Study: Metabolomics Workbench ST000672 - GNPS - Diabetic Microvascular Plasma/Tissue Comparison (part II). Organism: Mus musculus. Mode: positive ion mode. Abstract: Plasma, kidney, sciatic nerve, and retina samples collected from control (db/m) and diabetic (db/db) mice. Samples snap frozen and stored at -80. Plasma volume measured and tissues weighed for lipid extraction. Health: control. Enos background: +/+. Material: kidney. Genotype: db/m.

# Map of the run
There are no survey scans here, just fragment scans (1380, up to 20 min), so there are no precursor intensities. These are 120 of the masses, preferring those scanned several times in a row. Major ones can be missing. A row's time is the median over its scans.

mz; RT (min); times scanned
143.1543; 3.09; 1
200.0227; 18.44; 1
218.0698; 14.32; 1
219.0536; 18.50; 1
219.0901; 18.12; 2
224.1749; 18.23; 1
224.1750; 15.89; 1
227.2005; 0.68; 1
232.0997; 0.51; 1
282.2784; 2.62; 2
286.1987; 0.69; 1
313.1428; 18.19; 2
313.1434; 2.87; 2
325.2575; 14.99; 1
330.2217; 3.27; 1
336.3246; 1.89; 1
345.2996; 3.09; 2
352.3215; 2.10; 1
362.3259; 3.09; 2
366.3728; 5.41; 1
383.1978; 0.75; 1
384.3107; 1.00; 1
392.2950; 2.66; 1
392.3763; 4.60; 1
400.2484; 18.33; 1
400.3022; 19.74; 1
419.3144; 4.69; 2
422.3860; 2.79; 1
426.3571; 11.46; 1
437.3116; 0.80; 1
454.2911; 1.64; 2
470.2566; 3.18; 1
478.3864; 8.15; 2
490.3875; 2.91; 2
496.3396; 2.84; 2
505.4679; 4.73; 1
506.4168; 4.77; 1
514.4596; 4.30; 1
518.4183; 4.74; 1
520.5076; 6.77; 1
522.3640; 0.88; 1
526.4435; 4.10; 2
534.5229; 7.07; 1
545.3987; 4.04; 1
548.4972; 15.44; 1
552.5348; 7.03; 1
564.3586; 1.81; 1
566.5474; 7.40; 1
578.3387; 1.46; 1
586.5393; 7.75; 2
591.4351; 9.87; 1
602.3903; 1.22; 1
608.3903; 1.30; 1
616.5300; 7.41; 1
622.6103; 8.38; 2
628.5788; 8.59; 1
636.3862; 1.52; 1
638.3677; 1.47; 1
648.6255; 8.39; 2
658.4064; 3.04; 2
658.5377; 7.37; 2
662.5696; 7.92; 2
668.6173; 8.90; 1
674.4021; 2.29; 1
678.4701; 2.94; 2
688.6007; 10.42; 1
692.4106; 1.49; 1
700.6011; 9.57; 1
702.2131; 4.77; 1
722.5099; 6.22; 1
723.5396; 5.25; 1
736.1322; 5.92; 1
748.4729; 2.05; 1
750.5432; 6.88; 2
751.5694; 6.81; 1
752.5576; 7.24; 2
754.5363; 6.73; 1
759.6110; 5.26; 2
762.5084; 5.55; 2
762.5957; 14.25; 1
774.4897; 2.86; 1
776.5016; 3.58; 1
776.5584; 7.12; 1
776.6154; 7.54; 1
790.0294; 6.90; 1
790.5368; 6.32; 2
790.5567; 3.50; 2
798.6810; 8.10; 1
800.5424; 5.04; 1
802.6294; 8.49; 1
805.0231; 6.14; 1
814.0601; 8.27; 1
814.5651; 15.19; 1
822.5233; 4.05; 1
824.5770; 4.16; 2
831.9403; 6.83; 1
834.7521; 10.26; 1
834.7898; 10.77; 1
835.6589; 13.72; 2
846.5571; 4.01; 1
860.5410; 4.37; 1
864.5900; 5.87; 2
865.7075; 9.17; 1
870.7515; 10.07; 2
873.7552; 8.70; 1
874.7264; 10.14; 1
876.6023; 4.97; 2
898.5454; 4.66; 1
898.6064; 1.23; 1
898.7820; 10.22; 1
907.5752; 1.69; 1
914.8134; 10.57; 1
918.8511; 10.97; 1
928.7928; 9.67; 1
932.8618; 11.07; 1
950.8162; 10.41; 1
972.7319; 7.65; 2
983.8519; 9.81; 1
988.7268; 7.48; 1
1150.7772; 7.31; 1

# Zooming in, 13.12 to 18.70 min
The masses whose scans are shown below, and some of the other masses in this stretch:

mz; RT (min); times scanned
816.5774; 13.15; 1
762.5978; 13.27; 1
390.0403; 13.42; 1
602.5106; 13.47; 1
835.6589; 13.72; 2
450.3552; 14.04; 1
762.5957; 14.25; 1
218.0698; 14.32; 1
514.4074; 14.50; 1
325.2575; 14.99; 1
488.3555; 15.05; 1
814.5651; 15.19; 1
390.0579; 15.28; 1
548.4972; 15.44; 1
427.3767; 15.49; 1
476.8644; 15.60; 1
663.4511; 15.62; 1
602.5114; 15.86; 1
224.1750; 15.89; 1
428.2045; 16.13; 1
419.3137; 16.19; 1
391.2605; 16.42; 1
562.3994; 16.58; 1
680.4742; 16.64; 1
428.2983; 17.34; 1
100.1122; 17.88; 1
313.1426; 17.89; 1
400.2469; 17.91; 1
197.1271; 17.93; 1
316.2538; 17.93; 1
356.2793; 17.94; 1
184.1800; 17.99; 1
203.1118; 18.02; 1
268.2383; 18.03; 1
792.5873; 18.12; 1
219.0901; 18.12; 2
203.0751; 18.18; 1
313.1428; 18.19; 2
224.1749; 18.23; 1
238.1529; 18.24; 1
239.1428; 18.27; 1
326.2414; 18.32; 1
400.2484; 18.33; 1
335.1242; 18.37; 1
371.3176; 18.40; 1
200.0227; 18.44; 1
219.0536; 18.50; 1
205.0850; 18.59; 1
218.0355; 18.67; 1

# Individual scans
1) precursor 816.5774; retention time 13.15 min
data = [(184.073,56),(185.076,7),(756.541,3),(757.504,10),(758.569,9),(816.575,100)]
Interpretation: A weak lead: PC 36:3;O2, C44H82NO10P, [M+H]+. Estimated probability 0.63.
Peaks: 757.504 = C41H74O10P+ loss of C3H9N | 758.569 = C42H81NO8P+ loss of C2H2O2 | 816.575 = precursor

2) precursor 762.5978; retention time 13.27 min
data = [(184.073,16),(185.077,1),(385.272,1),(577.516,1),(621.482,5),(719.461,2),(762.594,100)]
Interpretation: PC 34:0, C42H84NO8P, [M+H]+; phosphatidylcholine by its class-specific fragments. Sum composition; the individual chains are not resolved.

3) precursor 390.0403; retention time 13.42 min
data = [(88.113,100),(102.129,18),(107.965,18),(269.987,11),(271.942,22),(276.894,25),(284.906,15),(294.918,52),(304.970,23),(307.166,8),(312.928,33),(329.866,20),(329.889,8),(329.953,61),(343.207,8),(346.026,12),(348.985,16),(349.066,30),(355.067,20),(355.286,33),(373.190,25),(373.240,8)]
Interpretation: Low-mass fragments fit 102.129 C6H16N+, 88.113 C5H14N+. No confident formula. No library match.

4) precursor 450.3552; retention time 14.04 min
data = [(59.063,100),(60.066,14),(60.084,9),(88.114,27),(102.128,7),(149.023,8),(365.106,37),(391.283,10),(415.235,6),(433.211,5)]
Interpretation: Precursor loses C3H9N to 391.283. Low-mass fragments fit 102.128 C6H16N+. No confident formula. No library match.

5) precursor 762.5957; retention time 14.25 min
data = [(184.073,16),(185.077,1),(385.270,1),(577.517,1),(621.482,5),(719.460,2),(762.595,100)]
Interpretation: [M+H]+ of PC 34:0, C42H84NO8P (rule-based lipid annotation). Only the total of carbons and double bonds is known.
Peaks: 385.270 = C18H42O6P+ | 577.517 = C37H69O4+ | 762.595 = precursor

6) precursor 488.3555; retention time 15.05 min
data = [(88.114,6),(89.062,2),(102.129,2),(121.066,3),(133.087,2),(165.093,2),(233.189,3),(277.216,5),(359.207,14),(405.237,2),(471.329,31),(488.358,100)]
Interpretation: Precursor loses NH3 to 471.329. Low-mass fragments fit 133.087 C6H13O3+, 121.066 C8H9O+, 102.129 C6H16N+. No confident formula. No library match.

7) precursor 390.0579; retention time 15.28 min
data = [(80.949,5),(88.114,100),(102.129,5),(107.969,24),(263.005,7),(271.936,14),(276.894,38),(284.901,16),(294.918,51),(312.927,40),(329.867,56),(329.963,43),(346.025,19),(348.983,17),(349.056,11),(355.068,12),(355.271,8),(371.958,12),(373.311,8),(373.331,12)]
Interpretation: Reads as inorganic or metal-containing ion. Estimated probability 0.65.

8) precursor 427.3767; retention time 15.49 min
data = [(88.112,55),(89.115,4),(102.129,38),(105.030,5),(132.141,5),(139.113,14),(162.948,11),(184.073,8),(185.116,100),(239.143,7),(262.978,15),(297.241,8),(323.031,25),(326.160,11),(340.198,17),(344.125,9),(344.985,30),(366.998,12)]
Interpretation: Low-mass fragments fit 102.129 C6H16N+, 88.112 C5H14N+. No confident formula. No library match.

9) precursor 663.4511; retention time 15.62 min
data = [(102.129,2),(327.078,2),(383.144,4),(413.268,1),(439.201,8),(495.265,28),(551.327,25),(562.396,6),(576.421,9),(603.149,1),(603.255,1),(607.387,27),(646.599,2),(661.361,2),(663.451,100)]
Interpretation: Best ion formula, uncertain: C42H64O4P+. This spectrum alone may not be enough to confirm it. Estimated probability 0.65.
Possible structures for C42H63O4P [M+H]+ (probability): Tris(2,4-di-tert-butylphenyl)phosphate, CC(C)(C)c1ccc(OP(=O)(Oc2ccc(C(C)(C)C)cc2C(C)(C)C)Oc2ccc(C(C)(C)C)cc2C(C)(C)C)c(C(C)(C)C)c1 (0.45) | something else (0.55)
Peaks: 327.078 = C18H16O4P+ | 439.201 = C26H32O4P+ | 495.265 = C30H40O4P+ loss of C12H24 | 551.327 = C34H48O4P+ loss of C8H16 | 663.451 = precursor

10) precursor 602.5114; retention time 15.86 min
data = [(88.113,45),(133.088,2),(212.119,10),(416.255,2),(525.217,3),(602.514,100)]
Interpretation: Low-mass fragments fit 88.113 C5H14N+. Candidate ion formulas, none certain: C38H68NO4+ 0.49. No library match.

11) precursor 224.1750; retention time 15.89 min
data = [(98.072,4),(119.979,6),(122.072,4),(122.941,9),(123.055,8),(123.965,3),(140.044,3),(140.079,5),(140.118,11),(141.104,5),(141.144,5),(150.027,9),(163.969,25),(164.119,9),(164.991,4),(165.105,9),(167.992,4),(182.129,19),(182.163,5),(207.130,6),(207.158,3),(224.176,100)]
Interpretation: Precursor loses C3H6 to 182.129. Low-mass fragments fit 140.118 C7H14N3+. No confident formula. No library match.

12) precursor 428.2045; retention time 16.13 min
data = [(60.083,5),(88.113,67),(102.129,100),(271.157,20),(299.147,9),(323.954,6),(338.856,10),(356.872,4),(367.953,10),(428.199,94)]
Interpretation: Low-mass fragments fit 102.129 C6H16N+, 88.113 C5H14N+. No confident formula. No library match.

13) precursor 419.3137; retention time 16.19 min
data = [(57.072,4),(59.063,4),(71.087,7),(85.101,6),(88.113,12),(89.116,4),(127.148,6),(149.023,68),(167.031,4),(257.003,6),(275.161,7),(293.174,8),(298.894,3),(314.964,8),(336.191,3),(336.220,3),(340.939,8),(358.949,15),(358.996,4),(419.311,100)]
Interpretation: Low-mass fragments fit 127.148 C9H19+, 88.113 C5H14N+, 85.101 C6H13+. No confident formula. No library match.

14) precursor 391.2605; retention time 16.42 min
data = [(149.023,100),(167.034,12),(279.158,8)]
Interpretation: Candidate ion formulas, none certain: C20H40O5P+ 0.11. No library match.

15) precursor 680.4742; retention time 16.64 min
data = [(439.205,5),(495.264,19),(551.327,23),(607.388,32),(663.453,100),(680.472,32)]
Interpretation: Likely Tris(2,4-di-tert-butylphenyl)phosphate, CC(C)(C)c1ccc(OP(=O)(Oc2ccc(C(C)(C)C)cc2C(C)(C)C)Oc2ccc(C(C)(C)C)cc2C(C)(C)C)c(C(C)(C)C)c1 or a close isomer (C42H63O4P, [M+NH4]+). Estimated probability 0.78. Likely class: Organic phosphoric acids and derivatives.
Possible structures for C42H63O4P [M+NH4]+ (probability): Tris(2,4-di-tert-butylphenyl)phosphate, CC(C)(C)c1ccc(OP(=O)(Oc2ccc(C(C)(C)C)cc2C(C)(C)C)Oc2ccc(C(C)(C)C)cc2C(C)(C)C)c(C(C)(C)C)c1 (0.36) | tris(3,5-ditert-butylphenyl) phosphate, CC(C)(C)c1cc(OP(=O)(Oc2cc(C(C)(C)C)cc(C(C)(C)C)c2)Oc2cc(C(C)(C)C)cc(C(C)(C)C)c2)cc(C(C)(C)C)c1 (0.04) | something else (0.60)
Peaks: 439.205 = C26H32O4P+ | 495.264 = C30H40O4P+ loss of C12H27N | 551.327 = C34H48O4P+ loss of C8H19N | 607.388 = C38H56O4P+ loss of C4H11N | 663.453 = C42H64O4P+ loss of NH3

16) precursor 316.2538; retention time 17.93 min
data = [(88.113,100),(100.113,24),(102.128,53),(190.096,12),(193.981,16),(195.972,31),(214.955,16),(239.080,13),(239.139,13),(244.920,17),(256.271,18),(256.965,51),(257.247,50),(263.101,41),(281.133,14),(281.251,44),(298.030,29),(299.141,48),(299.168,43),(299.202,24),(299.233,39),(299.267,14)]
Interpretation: Low-mass fragments fit 102.128 C6H16N+, 100.113 C6H14N+. No confident formula. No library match.

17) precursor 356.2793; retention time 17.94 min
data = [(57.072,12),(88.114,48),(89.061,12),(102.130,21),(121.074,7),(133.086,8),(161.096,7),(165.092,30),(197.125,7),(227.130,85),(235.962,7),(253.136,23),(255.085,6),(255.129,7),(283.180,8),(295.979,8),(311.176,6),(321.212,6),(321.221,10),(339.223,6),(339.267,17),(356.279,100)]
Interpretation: Composition C20H38NO4+; not identified further.

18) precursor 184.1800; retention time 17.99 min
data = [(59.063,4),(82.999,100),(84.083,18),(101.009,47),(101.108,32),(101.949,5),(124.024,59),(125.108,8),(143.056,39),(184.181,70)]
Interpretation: Best ion formula, uncertain: C10H22N3+. Another ion of the same compound would help confirm this. Much of the strong signal is not assigned to this ion.

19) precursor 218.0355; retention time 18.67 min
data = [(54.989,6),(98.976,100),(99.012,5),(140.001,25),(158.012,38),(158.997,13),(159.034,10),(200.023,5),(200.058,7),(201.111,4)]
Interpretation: Probably not a sample metabolite as such: calcium adduct ion, CaC6H12NO5+. Estimated probability 0.62.

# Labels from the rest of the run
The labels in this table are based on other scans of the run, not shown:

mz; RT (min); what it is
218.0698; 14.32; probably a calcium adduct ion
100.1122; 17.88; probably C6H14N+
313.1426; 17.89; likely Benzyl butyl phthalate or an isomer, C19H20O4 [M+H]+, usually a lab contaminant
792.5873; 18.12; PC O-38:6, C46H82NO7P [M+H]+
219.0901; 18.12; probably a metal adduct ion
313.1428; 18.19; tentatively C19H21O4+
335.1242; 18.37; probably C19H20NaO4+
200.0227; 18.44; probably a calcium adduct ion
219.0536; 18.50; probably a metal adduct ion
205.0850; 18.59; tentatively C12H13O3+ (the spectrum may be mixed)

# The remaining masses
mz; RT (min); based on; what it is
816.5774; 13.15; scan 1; tentatively PC 36:3;O2, C44H82NO10P [M+H]+
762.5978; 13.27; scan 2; PC 34:0, C42H84NO8P [M+H]+
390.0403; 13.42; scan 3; not assigned
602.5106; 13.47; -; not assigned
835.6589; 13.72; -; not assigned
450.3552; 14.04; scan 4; not assigned
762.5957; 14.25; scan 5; PC 34:0, C42H84NO8P [M+H]+
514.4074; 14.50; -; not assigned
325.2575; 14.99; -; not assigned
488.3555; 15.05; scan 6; not assigned
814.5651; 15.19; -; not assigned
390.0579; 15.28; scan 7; probably an inorganic or metal-containing ion
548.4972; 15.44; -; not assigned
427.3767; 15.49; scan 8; not assigned
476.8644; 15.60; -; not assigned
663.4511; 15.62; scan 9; tentatively C42H64O4P+
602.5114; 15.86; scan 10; not assigned
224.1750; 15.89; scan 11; not assigned
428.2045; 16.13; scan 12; not assigned
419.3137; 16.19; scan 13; not assigned
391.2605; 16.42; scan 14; not assigned
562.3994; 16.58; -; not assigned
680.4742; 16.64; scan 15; likely Tris(2,4-di-tert-butylphenyl)phosphate or an isomer, C42H63O4P [M+NH4]+, usually a lab contaminant
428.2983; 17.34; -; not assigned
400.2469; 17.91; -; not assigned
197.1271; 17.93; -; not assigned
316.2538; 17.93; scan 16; not assigned
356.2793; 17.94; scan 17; probably C20H38NO4+
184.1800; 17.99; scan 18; tentatively C10H22N3+ (the spectrum may be mixed)
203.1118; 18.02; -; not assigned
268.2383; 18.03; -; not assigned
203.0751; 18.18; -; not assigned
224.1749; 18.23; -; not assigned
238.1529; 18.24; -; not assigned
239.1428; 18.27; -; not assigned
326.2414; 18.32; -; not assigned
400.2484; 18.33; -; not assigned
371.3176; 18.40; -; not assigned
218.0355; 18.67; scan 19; probably a calcium adduct ion